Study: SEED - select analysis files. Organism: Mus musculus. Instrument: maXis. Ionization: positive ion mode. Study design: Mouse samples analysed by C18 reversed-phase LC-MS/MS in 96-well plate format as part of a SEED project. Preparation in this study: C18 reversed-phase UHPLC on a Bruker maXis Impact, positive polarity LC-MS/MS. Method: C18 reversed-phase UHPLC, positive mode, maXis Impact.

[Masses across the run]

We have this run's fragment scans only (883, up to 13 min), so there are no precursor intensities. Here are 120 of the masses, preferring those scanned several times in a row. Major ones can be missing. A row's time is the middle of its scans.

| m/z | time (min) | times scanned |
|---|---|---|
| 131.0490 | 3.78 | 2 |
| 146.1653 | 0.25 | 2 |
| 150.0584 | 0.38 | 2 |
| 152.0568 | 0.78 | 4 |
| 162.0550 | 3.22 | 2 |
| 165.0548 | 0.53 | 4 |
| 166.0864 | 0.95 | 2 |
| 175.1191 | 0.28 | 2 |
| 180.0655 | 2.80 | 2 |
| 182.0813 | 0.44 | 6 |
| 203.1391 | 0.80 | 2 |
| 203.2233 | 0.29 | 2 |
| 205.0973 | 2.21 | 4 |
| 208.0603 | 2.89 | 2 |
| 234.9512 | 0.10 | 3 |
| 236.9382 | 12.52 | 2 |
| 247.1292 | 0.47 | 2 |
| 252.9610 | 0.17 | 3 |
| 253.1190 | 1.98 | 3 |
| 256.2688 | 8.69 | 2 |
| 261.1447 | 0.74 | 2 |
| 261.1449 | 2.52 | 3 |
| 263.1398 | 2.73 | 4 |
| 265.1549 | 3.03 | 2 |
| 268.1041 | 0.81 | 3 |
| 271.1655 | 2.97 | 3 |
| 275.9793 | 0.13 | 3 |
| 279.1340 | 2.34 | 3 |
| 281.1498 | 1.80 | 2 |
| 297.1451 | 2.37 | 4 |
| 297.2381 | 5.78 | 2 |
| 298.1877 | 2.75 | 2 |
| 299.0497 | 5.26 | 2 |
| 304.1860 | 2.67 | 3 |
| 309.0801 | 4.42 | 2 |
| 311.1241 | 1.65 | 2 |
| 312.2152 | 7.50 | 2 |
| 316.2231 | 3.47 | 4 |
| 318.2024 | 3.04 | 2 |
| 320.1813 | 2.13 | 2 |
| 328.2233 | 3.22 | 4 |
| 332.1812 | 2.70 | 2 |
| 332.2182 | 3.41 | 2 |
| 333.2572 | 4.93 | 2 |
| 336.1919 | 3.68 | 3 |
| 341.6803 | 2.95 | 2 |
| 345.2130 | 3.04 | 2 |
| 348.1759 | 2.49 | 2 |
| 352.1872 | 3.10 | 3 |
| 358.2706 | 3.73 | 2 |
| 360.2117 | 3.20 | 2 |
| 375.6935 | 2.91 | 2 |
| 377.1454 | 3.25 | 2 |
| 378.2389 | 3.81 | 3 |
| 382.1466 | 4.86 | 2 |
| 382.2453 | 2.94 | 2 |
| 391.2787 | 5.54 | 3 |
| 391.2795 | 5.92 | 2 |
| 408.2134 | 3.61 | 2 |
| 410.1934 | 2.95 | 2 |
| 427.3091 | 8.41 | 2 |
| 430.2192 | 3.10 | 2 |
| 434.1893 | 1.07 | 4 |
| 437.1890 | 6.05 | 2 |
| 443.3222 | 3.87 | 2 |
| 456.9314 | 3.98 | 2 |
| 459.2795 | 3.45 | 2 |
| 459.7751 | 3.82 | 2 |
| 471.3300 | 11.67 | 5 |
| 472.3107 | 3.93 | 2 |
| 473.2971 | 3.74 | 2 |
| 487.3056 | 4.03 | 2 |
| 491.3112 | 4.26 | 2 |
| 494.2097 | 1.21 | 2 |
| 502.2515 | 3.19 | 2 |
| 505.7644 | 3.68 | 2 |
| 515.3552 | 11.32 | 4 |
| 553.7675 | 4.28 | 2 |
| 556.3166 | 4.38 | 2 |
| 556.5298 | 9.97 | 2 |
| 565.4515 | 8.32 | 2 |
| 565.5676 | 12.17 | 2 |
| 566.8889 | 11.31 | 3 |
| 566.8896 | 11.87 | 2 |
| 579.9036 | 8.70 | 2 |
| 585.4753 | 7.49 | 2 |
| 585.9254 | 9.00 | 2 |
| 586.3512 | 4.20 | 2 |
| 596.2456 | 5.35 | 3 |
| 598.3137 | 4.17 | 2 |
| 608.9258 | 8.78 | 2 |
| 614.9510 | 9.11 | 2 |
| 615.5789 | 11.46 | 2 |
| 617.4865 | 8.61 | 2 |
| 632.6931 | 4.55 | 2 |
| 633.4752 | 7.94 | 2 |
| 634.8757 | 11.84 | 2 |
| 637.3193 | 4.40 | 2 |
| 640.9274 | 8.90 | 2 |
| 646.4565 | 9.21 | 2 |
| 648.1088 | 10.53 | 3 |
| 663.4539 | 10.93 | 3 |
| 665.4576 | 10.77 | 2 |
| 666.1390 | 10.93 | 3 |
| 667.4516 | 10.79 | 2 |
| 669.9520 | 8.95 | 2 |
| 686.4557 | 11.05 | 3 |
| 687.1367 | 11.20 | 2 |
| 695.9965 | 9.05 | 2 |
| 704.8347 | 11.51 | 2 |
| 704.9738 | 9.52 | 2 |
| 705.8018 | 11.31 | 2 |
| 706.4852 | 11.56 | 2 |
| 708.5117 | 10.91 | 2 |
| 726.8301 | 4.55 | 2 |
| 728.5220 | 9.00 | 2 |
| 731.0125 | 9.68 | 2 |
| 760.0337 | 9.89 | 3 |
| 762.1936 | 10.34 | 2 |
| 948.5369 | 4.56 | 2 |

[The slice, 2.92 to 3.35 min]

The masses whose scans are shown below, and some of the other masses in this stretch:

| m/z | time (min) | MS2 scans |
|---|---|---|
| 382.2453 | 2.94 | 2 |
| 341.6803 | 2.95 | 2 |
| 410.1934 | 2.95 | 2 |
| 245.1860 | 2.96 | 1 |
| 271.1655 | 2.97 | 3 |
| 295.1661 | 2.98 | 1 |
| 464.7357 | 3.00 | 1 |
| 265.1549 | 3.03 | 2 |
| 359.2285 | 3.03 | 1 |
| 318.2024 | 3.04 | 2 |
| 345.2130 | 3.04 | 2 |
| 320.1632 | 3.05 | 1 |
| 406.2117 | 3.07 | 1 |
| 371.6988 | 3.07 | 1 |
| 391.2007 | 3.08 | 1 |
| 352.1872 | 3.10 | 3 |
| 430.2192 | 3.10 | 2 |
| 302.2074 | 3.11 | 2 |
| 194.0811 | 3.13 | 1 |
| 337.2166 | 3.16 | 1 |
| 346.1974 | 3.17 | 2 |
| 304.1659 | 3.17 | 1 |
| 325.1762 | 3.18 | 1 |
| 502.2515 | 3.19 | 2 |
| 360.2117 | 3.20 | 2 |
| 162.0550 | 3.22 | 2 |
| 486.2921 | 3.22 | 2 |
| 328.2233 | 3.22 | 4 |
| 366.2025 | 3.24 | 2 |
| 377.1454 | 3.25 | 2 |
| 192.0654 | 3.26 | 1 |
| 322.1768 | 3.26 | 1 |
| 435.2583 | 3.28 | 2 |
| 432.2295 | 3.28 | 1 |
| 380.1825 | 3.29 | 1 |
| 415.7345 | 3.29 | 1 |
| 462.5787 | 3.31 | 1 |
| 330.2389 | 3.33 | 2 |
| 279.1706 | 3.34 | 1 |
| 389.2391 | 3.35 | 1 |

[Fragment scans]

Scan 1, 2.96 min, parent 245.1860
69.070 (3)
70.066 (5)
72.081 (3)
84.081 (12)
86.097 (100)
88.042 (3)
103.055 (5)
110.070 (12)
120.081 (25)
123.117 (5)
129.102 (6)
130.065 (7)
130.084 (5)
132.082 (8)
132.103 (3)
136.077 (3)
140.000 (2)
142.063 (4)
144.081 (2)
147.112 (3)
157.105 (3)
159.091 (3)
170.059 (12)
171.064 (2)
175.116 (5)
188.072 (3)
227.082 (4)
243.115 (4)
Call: Likely formula C12H24N2O3 ([M+H]+, ion C12H25N2O3+). Class: Carboxylic acids and derivatives.
Annotated peaks: 84.081 C5H10N+; 86.097 C5H12N+; 103.055 C8H7+; 123.117 C9H15+; 129.102 C6H13N2O+; 130.065 C9H8N+

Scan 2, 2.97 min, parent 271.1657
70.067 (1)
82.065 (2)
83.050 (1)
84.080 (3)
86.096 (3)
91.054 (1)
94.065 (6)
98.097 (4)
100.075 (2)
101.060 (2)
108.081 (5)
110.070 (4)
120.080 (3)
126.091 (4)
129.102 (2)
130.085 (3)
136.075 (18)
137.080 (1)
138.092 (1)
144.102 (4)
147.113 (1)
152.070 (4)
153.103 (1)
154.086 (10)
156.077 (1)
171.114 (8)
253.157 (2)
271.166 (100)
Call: Likely formula C13H22N2O4 ([M+H]+, ion C13H23N2O4+).
Annotated peaks: 82.065 C5H8N+; 84.080 C5H10N+; 86.096 C5H12N+; 91.054 C7H7+; 94.065 C6H8N+; 98.097 C6H12N+; 100.075 C5H10NO+; 101.060 C5H9O2+; 108.081 C7H10N+; 126.091 C7H12NO+; 129.102 C6H13N2O+; 136.075 C8H10NO+; 138.092 C8H12NO+; 144.102 C7H14NO2+; 147.113 C6H15N2O2+; 152.070 C8H10NO2+; 153.103 C8H13N2O+; 154.086 C8H12NO2+; 171.114 C8H15N2O2+; 271.166 C13H23N2O4+ precursor
Candidates for C13H22N2O4 [M+H]+, with the chance of each: O=C(O)CCCCN=CCC=NCCCCC(=O)O (in silico) 0.10; other 0.90

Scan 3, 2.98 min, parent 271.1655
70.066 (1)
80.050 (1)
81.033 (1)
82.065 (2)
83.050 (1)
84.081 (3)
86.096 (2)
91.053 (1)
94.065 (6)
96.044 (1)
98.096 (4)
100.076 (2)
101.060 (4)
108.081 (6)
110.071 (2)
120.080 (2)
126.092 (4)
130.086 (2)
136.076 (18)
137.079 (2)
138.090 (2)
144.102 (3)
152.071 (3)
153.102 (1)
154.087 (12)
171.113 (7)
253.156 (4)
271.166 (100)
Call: Likely formula C13H22N2O4 ([M+H]+, ion C13H23N2O4+).
Annotated peaks: 70.066 C4H8N+; 80.050 C5H6N+; 81.033 C5H5O+; 82.065 C5H8N+; 84.081 C5H10N+; 86.096 C5H12N+; 91.053 C7H7+; 94.065 C6H8N+; 96.044 C5H6NO+; 98.096 C6H12N+; 100.076 C5H10NO+; 101.060 C5H9O2+; 108.081 C7H10N+; 126.092 C7H12NO+; 130.086 C6H12NO2+; 136.076 C8H10NO+; 144.102 C7H14NO2+; 152.071 C8H10NO2+; 153.102 C8H13N2O+; 154.087 C8H12NO2+; 171.113 C8H15N2O2+; 271.166 C13H23N2O4+ precursor
Candidates for C13H22N2O4 [M+H]+, with the chance of each: O=C(O)CCCCN=CCC=NCCCCC(=O)O (in silico) 0.10; other 0.90

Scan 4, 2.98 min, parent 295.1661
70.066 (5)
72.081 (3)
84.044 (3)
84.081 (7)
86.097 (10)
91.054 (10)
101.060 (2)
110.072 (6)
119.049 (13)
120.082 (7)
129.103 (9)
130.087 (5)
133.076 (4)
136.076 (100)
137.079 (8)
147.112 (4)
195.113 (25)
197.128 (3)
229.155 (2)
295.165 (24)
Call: Likely formula C15H22N2O4 ([M+H]+, ion C15H23N2O4+).
Annotated peaks: 70.066 C4H8N+; 84.081 C5H10N+; 86.097 C5H12N+; 91.054 C7H7+; 119.049 C8H7O+; 129.103 C6H13N2O+; 130.087 C6H12NO2+; 133.076 C8H9N2+; 136.076 C8H10NO+; 147.112 C6H15N2O2+; 195.113 C10H15N2O2+; 295.165 C15H23N2O4+ precursor
Candidates for C15H22N2O4 [M+H]+, with the chance of each: H-Tyr-Ile-OH, CCC(C)C(NC(=O)C(N)Cc1ccc(O)cc1)C(=O)O 0.15; H-Tyr-Leu-OH, CC(C)CC(NC(=O)C(N)Cc1ccc(O)cc1)C(=O)O 0.09; other 0.76

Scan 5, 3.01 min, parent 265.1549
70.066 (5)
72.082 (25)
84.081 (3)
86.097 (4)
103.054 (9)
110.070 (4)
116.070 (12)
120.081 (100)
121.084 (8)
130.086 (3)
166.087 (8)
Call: Likely formula C14H20N2O3 ([M+H]+, ion C14H21N2O3+). Class: Carboxylic acids and derivatives.
Annotated peaks: 72.082 C4H10N+; 103.054 C8H7+; 116.070 C5H10NO2+; 166.087 C9H12NO2+
Candidates for C14H20N2O3 [M+H]+, with the chance of each: Valylphenylalanine, CC(C)C(N)C(=O)NC(Cc1ccccc1)C(=O)O 0.10; other 0.90

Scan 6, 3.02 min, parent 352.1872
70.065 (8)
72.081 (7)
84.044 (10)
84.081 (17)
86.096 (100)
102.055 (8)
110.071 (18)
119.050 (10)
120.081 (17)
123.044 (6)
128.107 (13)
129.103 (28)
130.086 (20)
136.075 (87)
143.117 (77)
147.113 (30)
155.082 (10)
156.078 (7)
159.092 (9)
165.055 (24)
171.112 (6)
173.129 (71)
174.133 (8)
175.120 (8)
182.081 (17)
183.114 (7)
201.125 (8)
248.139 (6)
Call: Likely formula C17H25N3O5 ([M+H]+, ion C17H26N3O5+).
Annotated peaks: 70.065 C4H8N+; 72.081 C4H10N+; 84.044 C4H6NO+; 84.081 C5H10N+; 86.096 C5H12N+; 102.055 C4H8NO2+; 110.071 C5H8N3+; 119.050 C8H7O+; 123.044 C7H7O2+; 128.107 C7H14NO+; 129.103 C6H13N2O+; 130.086 C6H12NO2+; 136.075 C8H10NO+; 143.117 C7H15N2O+; 147.113 C6H15N2O2+; 155.082 C7H11N2O2+; 159.092 C10H11N2+; 165.055 C9H9O3+; 171.112 C8H15N2O2+; 173.129 C8H17N2O2+; 182.081 C9H12NO3+; 248.139 C13H18N3O2+
Candidates for C17H25N3O5 [M+H]+, with the chance of each: Gly-Leu-Tyr, CC(C)CC(NC(=O)CN)C(=O)NC(Cc1ccc(O)cc1)C(=O)O 0.07; Gly-Ile-Tyr, CCC(C)C(NC(=O)CN)C(=O)NC(Cc1ccc(O)cc1)C(=O)O 0.06; Ile-Gly-Tyr, CCC(C)C(N)C(=O)NCC(=O)NC(Cc1ccc(O)cc1)C(=O)O 0.06; Leu-Gly-Tyr, CC(C)CC(N)C(=O)NCC(=O)NC(Cc1ccc(O)cc1)C(=O)O 0.05; other 0.76

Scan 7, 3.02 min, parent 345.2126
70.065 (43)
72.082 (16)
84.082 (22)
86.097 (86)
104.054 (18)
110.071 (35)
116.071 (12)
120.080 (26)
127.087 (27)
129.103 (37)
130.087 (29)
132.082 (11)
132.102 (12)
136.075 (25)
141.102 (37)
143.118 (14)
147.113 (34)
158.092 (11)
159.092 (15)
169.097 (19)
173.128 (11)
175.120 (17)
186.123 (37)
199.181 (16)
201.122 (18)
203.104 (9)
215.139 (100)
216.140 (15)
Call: Likely formula C15H28N4O5 ([M+H]+, ion C15H29N4O5+). A better scan would help confirm this.
Annotated peaks: 70.065 C4H8N+; 72.082 C4H10N+; 86.097 C5H12N+; 110.071 C5H8N3+; 116.071 C5H10NO2+; 127.087 C6H11N2O+; 129.103 C6H13N2O+; 130.087 C6H12NO2+; 132.082 C9H10N+; 132.102 C6H14NO2+; 136.075 C8H10NO+; 141.102 C7H13N2O+; 143.118 C7H15N2O+; 147.113 C6H15N2O2+; 158.092 C6H12N3O2+; 159.092 C10H11N2+; 169.097 C8H13N2O2+; 173.128 C8H17N2O2+; 186.123 C8H16N3O2+; 199.181 C11H23N2O+; 215.139 C10H19N2O3+
Candidates for C15H28N4O5 [M+H]+, with the chance of each: Asn-Val-Leu, CC(C)CC(NC(=O)C(NC(=O)C(N)CC(N)=O)C(C)C)C(=O)O 0.17; Asn-Val-Ile, CCC(C)C(NC(=O)C(NC(=O)C(N)CC(N)=O)C(C)C)C(=O)O 0.05; other 0.78

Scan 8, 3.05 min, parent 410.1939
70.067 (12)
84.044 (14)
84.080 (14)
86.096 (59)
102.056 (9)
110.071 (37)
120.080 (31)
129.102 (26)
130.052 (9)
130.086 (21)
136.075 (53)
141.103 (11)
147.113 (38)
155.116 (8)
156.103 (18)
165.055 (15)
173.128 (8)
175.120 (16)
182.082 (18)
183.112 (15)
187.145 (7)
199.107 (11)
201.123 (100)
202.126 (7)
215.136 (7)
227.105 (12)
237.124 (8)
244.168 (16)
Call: [M+H]+ of C19H27N3O7; a weak lead is Asp-Ile-Tyr, CCC(C)C(NC(=O)C(N)CC(=O)O)C(=O)NC(Cc1ccc(O)cc1)C(=O)O or something close to it.
Annotated peaks: 84.044 C4H6NO+; 84.080 C5H10N+; 86.096 C5H12N+; 102.056 C4H8NO2+; 110.071 C5H8N3+; 129.102 C6H13N2O+; 130.086 C6H12NO2+; 136.075 C8H10NO+; 141.103 C7H13N2O+; 147.113 C6H15N2O2+; 156.103 C8H14NO2+; 165.055 C9H9O3+; 173.128 C8H17N2O2+; 183.112 C9H15N2O2+; 187.145 C9H19N2O2+; 199.107 C9H15N2O3+; 201.123 C9H17N2O3+; 227.105 C13H13N3O+•; 237.124 C12H17N2O3+
Candidates for C19H27N3O7 [M+H]+, with the chance of each: Asp-Ile-Tyr, CCC(C)C(NC(=O)C(N)CC(=O)O)C(=O)NC(Cc1ccc(O)cc1)C(=O)O 0.31; Asp-Leu-Tyr, CC(C)CC(NC(=O)C(N)CC(=O)O)C(=O)NC(Cc1ccc(O)cc1)C(=O)O 0.08; other 0.61

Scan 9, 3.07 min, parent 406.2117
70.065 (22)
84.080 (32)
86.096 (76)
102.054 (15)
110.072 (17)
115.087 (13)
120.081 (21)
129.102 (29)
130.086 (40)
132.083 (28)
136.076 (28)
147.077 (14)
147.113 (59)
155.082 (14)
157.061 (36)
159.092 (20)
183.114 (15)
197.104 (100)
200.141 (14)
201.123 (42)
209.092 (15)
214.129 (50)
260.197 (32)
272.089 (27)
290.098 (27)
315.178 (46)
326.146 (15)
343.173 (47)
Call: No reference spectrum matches. No confident formula. Small ions: 157.061 C6H9N2O3+, 155.082 C7H11N2O2+, 147.113 C6H15N2O2+, 147.077 C5H11N2O3+, 136.076 C8H10NO+, 129.102 C6H13N2O+, 115.087 C5H11N2O+, 102.054 C4H8NO2+, 86.096 C5H12N+, 84.080 C5H10N+, 70.065 C4H8N+.

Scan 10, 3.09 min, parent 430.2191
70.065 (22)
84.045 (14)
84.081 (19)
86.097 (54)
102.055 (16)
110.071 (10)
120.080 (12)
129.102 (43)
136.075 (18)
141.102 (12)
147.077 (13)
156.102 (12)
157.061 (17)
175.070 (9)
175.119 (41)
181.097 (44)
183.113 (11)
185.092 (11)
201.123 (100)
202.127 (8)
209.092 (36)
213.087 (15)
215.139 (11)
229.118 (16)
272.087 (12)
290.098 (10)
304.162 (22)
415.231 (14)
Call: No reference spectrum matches. Candidate ion formulas, none certain: C19H32N3O8+ 0.30. Small ions: 157.061 C6H9N2O3+, 147.077 C5H11N2O3+, 141.102 C7H13N2O+, 129.102 C6H13N2O+, 110.071 C5H8N3+, 102.055 C4H8NO2+, 86.097 C5H12N+, 84.081 C5H10N+, 84.045 C4H6NO+, 70.065 C4H8N+.

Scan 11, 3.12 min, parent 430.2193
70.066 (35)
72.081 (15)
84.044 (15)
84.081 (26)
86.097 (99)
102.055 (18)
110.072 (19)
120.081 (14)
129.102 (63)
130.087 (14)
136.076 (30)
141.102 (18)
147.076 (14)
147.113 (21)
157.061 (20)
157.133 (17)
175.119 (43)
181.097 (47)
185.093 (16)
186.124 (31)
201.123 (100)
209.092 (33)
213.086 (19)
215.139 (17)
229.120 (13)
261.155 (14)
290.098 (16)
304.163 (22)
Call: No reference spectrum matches. Candidate ion formulas, none certain: C19H32N3O8+ 0.21. Small ions: 157.133 C8H17N2O+, 147.113 C6H15N2O2+, 147.076 C5H11N2O3+, 136.076 C8H10NO+, 129.102 C6H13N2O+, 102.055 C4H8NO2+, 86.097 C5H12N+, 84.081 C5H10N+, 84.044 C4H6NO+, 72.081 C4H10N+, 70.066 C4H8N+.

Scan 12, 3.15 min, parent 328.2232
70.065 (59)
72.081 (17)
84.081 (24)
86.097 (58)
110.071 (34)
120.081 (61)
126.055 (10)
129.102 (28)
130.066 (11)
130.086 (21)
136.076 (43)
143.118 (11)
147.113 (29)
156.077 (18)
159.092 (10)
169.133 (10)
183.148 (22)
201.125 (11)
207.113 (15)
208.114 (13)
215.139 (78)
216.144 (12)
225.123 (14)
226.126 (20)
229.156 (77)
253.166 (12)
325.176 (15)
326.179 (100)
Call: Ion formula probably C16H30N3O4+.
Annotated peaks: 70.065 C4H8N+; 72.081 C4H10N+; 84.081 C5H10N+; 86.097 C5H12N+; 110.071 C5H8N3+; 126.055 C6H8NO2+; 129.102 C6H13N2O+; 130.066 C9H8N+; 130.086 C6H12NO2+; 136.076 C8H10NO+; 143.118 C7H15N2O+; 147.113 C6H15N2O2+; 156.077 C6H10N3O2+; 159.092 C10H11N2+; 169.133 C9H17N2O+; 215.139 C10H19N2O3+; 225.123 C11H17N2O3+; 229.156 C11H21N2O3+; 253.166 C14H23NO3+•

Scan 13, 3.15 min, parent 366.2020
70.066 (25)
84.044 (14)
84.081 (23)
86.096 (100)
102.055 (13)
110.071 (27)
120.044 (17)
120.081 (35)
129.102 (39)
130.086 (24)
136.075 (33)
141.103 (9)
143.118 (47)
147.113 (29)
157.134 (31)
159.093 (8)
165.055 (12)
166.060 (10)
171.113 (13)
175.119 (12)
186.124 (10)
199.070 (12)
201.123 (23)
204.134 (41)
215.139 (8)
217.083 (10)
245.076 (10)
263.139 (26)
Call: Likely formula C18H27N3O5 ([M+H]+, ion C18H28N3O5+). A better scan would help confirm this.
Annotated peaks: 70.066 C4H8N+; 84.044 C4H6NO+; 84.081 C5H10N+; 86.096 C5H12N+; 102.055 C4H8NO2+; 110.071 C5H8N3+; 120.044 C7H6NO+; 129.102 C6H13N2O+; 130.086 C6H12NO2+; 136.075 C8H10NO+; 141.103 C7H13N2O+; 143.118 C7H15N2O+; 147.113 C6H15N2O2+; 157.134 C8H17N2O+; 165.055 C9H9O3+; 171.113 C8H15N2O2+; 186.124 C8H16N3O2+; 201.123 C9H17N2O3+; 204.134 C8H18N3O3+; 215.139 C10H19N2O3+; 217.083 C11H11N3O2+•; 263.139 C14H19N2O3+

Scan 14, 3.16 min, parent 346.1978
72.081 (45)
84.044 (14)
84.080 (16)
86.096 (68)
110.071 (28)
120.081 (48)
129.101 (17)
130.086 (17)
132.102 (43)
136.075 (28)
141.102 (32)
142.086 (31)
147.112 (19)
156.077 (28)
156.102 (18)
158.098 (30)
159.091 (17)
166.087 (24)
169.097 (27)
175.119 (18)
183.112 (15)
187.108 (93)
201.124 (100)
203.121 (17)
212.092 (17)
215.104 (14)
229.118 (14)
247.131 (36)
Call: [M+H]+ of C15H27N3O6; a weak lead is Leu-Asp-Val, CC(C)CC(N)C(=O)NC(CC(=O)O)C(=O)NC(C(=O)O)C(C)C or something close to it.
Annotated peaks: 72.081 C4H10N+; 84.044 C4H6NO+; 84.080 C5H10N+; 86.096 C5H12N+; 110.071 C5H8N3+; 130.086 C6H12NO2+; 132.102 C6H14NO2+; 136.075 C8H10NO+; 141.102 C7H13N2O+; 142.086 C7H12NO2+; 147.112 C6H15N2O2+; 156.077 C6H10N3O2+; 156.102 C8H14NO2+; 159.091 C10H11N2+; 166.087 C9H12NO2+; 169.097 C8H13N2O2+; 183.112 C9H15N2O2+; 187.108 C8H15N2O3+; 201.124 C9H17N2O3+; 212.092 C10H14NO4+; 215.104 C9H15N2O4+; 229.118 C10H17N2O4+; 247.131 C13H17N3O2+•

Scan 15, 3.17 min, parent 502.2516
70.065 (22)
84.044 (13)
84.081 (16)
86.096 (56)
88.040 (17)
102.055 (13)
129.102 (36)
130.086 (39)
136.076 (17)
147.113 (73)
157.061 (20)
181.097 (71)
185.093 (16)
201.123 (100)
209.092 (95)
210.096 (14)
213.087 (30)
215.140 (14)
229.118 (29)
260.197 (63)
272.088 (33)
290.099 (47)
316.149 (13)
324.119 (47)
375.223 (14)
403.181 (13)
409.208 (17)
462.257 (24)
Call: Ion formula probably C21H36N5O9+. This spectrum alone may not be enough to confirm it.
Annotated peaks: 70.065 C4H8N+; 84.044 C4H6NO+; 84.081 C5H10N+; 86.096 C5H12N+; 88.040 C3H6NO2+; 102.055 C4H8NO2+; 129.102 C6H13N2O+; 130.086 C6H12NO2+; 136.076 C8H10NO+; 147.113 C6H15N2O2+; 157.061 C6H9N2O3+; 181.097 C9H13N2O2+; 185.093 C8H13N2O3+; 201.123 C9H17N2O3+; 209.092 C10H13N2O3+; 213.087 C9H13N2O4+; 215.140 C10H19N2O3+; 229.118 C10H17N2O4+; 260.197 C12H26N3O3+; 272.088 C10H14N3O6+; 290.099 C10H16N3O7+; 316.149 C13H22N3O6+; 324.119 C14H18N3O6+; 375.223 C16H31N4O6+; 403.181 C16H27N4O8+; 409.208 C19H29N4O6+

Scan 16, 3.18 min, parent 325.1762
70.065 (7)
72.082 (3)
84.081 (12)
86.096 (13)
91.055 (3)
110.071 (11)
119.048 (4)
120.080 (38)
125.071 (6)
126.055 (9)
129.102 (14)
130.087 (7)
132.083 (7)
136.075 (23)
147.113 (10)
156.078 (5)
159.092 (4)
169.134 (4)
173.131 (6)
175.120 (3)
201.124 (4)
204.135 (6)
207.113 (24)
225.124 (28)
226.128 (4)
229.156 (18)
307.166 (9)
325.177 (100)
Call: Ion formula probably C16H25N2O5+. This spectrum alone may not be enough to confirm it.
Annotated peaks: 70.065 C4H8N+; 72.082 C4H10N+; 84.081 C5H10N+; 86.096 C5H12N+; 91.055 C7H7+; 119.048 C8H7O+; 125.071 C6H9N2O+; 126.055 C6H8NO2+; 129.102 C6H13N2O+; 130.087 C6H12NO2+; 136.075 C8H10NO+; 147.113 C6H15N2O2+; 159.092 C10H11N2+; 169.134 C9H17N2O+; 201.124 C9H17N2O3+; 207.113 C11H15N2O2+; 225.124 C11H17N2O3+; 307.166 C16H23N2O4+; 325.177 C16H25N2O5+ precursor

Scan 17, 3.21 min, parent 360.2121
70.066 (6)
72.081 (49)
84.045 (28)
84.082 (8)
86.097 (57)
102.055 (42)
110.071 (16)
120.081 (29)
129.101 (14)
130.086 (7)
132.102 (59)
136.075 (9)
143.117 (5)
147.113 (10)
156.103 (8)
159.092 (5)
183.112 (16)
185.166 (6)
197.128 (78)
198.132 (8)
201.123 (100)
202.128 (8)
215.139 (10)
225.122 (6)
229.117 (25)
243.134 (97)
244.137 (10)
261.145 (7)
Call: Likely formula C16H29N3O6 ([M+H]+, ion C16H30N3O6+).
Annotated peaks: 72.081 C4H10N+; 84.045 C4H6NO+; 86.097 C5H12N+; 102.055 C4H8NO2+; 110.071 C5H8N3+; 129.101 C6H13N2O+; 130.086 C6H12NO2+; 132.102 C6H14NO2+; 136.075 C8H10NO+; 143.117 C7H15N2O+; 147.113 C6H15N2O2+; 159.092 C10H11N2+; 183.112 C9H15N2O2+; 185.166 C10H21N2O+; 197.128 C10H17N2O2+; 201.123 C9H17N2O3+; 215.139 C10H19N2O3+; 229.117 C10H17N2O4+; 243.134 C11H19N2O4+; 261.145 C11H21N2O5+
Candidates for C16H29N3O6 [M+H]+, with the chance of each: Val-Glu-Leu, CC(C)CC(NC(=O)C(CCC(=O)O)NC(=O)C(N)C(C)C)C(=O)O 0.11; Glu-Leu-Val, CC(C)CC(NC(=O)C(N)CCC(=O)O)C(=O)NC(C(=O)O)C(C)C 0.06; Val-Glu-Ile, CCC(C)C(NC(=O)C(CCC(=O)O)NC(=O)C(N)C(C)C)C(=O)O 0.06; Glu-Val-Leu, CC(C)CC(NC(=O)C(NC(=O)C(N)CCC(=O)O)C(C)C)C(=O)O 0.04; Glu-Ile-Val, CCC(C)C(NC(=O)C(N)CCC(=O)O)C(=O)NC(C(=O)O)C(C)C 0.03; other 0.70

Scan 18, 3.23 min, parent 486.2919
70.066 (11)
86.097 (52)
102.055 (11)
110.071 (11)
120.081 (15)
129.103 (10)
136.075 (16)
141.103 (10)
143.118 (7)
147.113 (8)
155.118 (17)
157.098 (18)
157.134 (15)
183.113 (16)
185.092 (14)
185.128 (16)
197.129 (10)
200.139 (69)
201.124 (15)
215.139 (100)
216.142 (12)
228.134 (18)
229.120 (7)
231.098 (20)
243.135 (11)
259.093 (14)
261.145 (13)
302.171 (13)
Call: Likely formula C22H39N5O7 ([M+H]+, ion C22H40N5O7+).
Annotated peaks: 86.097 C5H12N+; 102.055 C4H8NO2+; 110.071 C5H8N3+; 129.103 C6H13N2O+; 136.075 C8H10NO+; 141.103 C7H13N2O+; 143.118 C7H15N2O+; 147.113 C6H15N2O2+; 155.118 C8H15N2O+; 157.098 C7H13N2O2+; 157.134 C8H17N2O+; 183.113 C9H15N2O2+; 185.092 C8H13N2O3+; 185.128 C9H17N2O2+; 197.129 C10H17N2O2+; 200.139 C9H18N3O2+; 215.139 C10H19N2O3+; 228.134 C10H18N3O3+; 231.098 C9H15N2O5+; 259.093 C10H15N2O6+; 261.145 C11H21N2O5+; 302.171 C13H24N3O5+

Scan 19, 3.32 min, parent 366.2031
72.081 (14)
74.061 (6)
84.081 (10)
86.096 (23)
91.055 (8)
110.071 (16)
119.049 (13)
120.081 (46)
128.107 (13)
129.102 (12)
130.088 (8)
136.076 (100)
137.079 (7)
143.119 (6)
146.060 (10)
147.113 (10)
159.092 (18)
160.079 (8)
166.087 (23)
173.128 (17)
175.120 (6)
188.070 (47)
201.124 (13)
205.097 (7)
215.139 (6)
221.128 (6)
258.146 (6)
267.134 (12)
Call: Likely formula C18H27N3O5 ([M+H]+, ion C18H28N3O5+).
Annotated peaks: 72.081 C4H10N+; 74.061 C3H8NO+; 84.081 C5H10N+; 86.096 C5H12N+; 91.055 C7H7+; 110.071 C5H8N3+; 119.049 C8H7O+; 128.107 C7H14NO+; 129.102 C6H13N2O+; 136.076 C8H10NO+; 146.060 C9H8NO+; 147.113 C6H15N2O2+; 159.092 C10H11N2+; 166.087 C9H12NO2+; 173.128 C8H17N2O2+; 188.070 C11H10NO2+; 201.124 C9H17N2O3+; 205.097 C11H13N2O2+; 215.139 C10H19N2O3+; 221.128 C12H17N2O2+; 267.134 C13H19N2O4+

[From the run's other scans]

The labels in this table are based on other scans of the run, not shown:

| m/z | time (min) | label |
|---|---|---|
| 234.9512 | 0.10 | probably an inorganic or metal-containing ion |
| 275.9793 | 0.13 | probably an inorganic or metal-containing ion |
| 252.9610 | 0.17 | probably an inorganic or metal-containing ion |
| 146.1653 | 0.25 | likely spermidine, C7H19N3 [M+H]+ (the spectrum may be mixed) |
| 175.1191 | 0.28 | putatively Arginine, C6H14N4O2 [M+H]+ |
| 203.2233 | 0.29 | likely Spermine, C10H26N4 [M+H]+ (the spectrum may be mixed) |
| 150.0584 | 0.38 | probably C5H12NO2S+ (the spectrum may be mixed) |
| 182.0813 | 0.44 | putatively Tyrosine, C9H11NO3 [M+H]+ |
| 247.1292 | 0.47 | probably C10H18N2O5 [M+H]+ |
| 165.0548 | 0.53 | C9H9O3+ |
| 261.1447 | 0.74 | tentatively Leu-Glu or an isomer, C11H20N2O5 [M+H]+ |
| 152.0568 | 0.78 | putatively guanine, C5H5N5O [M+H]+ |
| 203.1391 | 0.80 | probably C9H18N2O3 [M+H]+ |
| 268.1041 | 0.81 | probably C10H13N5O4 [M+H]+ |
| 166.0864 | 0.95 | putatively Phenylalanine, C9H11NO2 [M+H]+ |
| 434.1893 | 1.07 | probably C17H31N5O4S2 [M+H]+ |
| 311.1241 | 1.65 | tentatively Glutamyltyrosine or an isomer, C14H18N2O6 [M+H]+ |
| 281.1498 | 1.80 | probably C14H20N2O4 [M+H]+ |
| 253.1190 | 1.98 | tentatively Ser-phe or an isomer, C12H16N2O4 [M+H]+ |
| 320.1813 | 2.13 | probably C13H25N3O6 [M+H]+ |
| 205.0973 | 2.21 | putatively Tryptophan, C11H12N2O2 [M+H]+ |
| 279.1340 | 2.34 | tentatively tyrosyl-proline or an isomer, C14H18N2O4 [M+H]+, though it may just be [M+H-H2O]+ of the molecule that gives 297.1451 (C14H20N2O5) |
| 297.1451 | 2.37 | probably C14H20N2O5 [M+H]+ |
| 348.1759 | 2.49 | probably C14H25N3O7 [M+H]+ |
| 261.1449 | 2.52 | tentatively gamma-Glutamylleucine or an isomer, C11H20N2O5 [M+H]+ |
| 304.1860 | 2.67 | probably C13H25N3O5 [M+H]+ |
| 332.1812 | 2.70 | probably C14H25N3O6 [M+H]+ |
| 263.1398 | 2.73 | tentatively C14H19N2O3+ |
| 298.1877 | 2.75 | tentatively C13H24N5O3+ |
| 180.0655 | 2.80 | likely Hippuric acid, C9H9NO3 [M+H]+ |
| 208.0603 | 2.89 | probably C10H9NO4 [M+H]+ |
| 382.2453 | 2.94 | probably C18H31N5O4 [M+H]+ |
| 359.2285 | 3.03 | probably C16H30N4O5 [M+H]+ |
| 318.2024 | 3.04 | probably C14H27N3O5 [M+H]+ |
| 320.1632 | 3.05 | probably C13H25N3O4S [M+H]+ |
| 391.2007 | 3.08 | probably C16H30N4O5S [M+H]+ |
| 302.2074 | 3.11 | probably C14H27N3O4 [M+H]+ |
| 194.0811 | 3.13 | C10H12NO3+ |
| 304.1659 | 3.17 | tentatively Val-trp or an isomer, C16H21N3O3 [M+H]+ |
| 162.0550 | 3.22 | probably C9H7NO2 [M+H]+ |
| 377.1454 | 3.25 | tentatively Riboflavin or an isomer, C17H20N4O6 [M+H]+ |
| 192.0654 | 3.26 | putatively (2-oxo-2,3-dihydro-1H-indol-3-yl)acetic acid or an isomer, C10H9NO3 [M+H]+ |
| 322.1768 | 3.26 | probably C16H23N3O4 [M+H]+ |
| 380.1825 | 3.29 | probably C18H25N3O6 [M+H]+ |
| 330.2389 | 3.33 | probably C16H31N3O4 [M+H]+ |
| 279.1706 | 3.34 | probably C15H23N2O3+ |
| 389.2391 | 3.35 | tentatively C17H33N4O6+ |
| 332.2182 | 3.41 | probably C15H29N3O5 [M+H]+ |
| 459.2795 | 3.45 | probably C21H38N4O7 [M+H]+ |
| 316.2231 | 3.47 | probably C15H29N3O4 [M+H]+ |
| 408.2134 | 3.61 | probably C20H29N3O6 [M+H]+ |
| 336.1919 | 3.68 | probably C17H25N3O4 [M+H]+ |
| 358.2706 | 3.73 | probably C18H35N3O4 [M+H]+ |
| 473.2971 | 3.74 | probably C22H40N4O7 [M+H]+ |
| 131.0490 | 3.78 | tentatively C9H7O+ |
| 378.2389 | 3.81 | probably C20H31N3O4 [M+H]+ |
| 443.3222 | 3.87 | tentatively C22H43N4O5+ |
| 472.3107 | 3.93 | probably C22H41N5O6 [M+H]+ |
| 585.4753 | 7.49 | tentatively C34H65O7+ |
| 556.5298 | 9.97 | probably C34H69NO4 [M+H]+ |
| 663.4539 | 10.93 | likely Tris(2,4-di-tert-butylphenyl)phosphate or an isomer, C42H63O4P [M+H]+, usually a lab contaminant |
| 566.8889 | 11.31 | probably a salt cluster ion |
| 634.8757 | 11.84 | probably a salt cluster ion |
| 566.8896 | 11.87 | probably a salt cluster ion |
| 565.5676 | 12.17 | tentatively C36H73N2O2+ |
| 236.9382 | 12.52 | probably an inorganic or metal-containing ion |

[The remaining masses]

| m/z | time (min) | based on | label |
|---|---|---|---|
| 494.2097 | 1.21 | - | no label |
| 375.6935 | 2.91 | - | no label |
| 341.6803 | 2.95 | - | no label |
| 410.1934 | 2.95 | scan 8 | tentatively Asp-Ile-Tyr or an isomer, C19H27N3O7 [M+H]+ |
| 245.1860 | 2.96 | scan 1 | probably C12H24N2O3 [M+H]+ |
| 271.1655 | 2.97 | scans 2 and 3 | probably C13H22N2O4 [M+H]+ |
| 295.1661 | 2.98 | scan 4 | probably C15H22N2O4 [M+H]+ |
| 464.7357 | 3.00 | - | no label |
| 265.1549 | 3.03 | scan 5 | probably C14H20N2O3 [M+H]+ |
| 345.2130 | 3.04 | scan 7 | probably C15H28N4O5 [M+H]+ |
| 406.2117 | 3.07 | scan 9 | no label |
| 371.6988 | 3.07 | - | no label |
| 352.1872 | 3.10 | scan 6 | probably C17H25N3O5 [M+H]+ |
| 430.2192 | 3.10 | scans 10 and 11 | no label |
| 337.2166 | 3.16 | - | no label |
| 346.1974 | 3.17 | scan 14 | tentatively Leu-Asp-Val or an isomer, C15H27N3O6 [M+H]+ |
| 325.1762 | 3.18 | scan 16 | tentatively C16H25N2O5+ |
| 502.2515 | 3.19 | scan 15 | tentatively C21H36N5O9+ |
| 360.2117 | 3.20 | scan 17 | probably C16H29N3O6 [M+H]+ |
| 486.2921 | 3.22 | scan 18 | probably C22H39N5O7 [M+H]+ |
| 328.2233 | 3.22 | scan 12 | tentatively C16H30N3O4+ |
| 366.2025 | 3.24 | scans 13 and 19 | probably C18H27N3O5 [M+H]+ |
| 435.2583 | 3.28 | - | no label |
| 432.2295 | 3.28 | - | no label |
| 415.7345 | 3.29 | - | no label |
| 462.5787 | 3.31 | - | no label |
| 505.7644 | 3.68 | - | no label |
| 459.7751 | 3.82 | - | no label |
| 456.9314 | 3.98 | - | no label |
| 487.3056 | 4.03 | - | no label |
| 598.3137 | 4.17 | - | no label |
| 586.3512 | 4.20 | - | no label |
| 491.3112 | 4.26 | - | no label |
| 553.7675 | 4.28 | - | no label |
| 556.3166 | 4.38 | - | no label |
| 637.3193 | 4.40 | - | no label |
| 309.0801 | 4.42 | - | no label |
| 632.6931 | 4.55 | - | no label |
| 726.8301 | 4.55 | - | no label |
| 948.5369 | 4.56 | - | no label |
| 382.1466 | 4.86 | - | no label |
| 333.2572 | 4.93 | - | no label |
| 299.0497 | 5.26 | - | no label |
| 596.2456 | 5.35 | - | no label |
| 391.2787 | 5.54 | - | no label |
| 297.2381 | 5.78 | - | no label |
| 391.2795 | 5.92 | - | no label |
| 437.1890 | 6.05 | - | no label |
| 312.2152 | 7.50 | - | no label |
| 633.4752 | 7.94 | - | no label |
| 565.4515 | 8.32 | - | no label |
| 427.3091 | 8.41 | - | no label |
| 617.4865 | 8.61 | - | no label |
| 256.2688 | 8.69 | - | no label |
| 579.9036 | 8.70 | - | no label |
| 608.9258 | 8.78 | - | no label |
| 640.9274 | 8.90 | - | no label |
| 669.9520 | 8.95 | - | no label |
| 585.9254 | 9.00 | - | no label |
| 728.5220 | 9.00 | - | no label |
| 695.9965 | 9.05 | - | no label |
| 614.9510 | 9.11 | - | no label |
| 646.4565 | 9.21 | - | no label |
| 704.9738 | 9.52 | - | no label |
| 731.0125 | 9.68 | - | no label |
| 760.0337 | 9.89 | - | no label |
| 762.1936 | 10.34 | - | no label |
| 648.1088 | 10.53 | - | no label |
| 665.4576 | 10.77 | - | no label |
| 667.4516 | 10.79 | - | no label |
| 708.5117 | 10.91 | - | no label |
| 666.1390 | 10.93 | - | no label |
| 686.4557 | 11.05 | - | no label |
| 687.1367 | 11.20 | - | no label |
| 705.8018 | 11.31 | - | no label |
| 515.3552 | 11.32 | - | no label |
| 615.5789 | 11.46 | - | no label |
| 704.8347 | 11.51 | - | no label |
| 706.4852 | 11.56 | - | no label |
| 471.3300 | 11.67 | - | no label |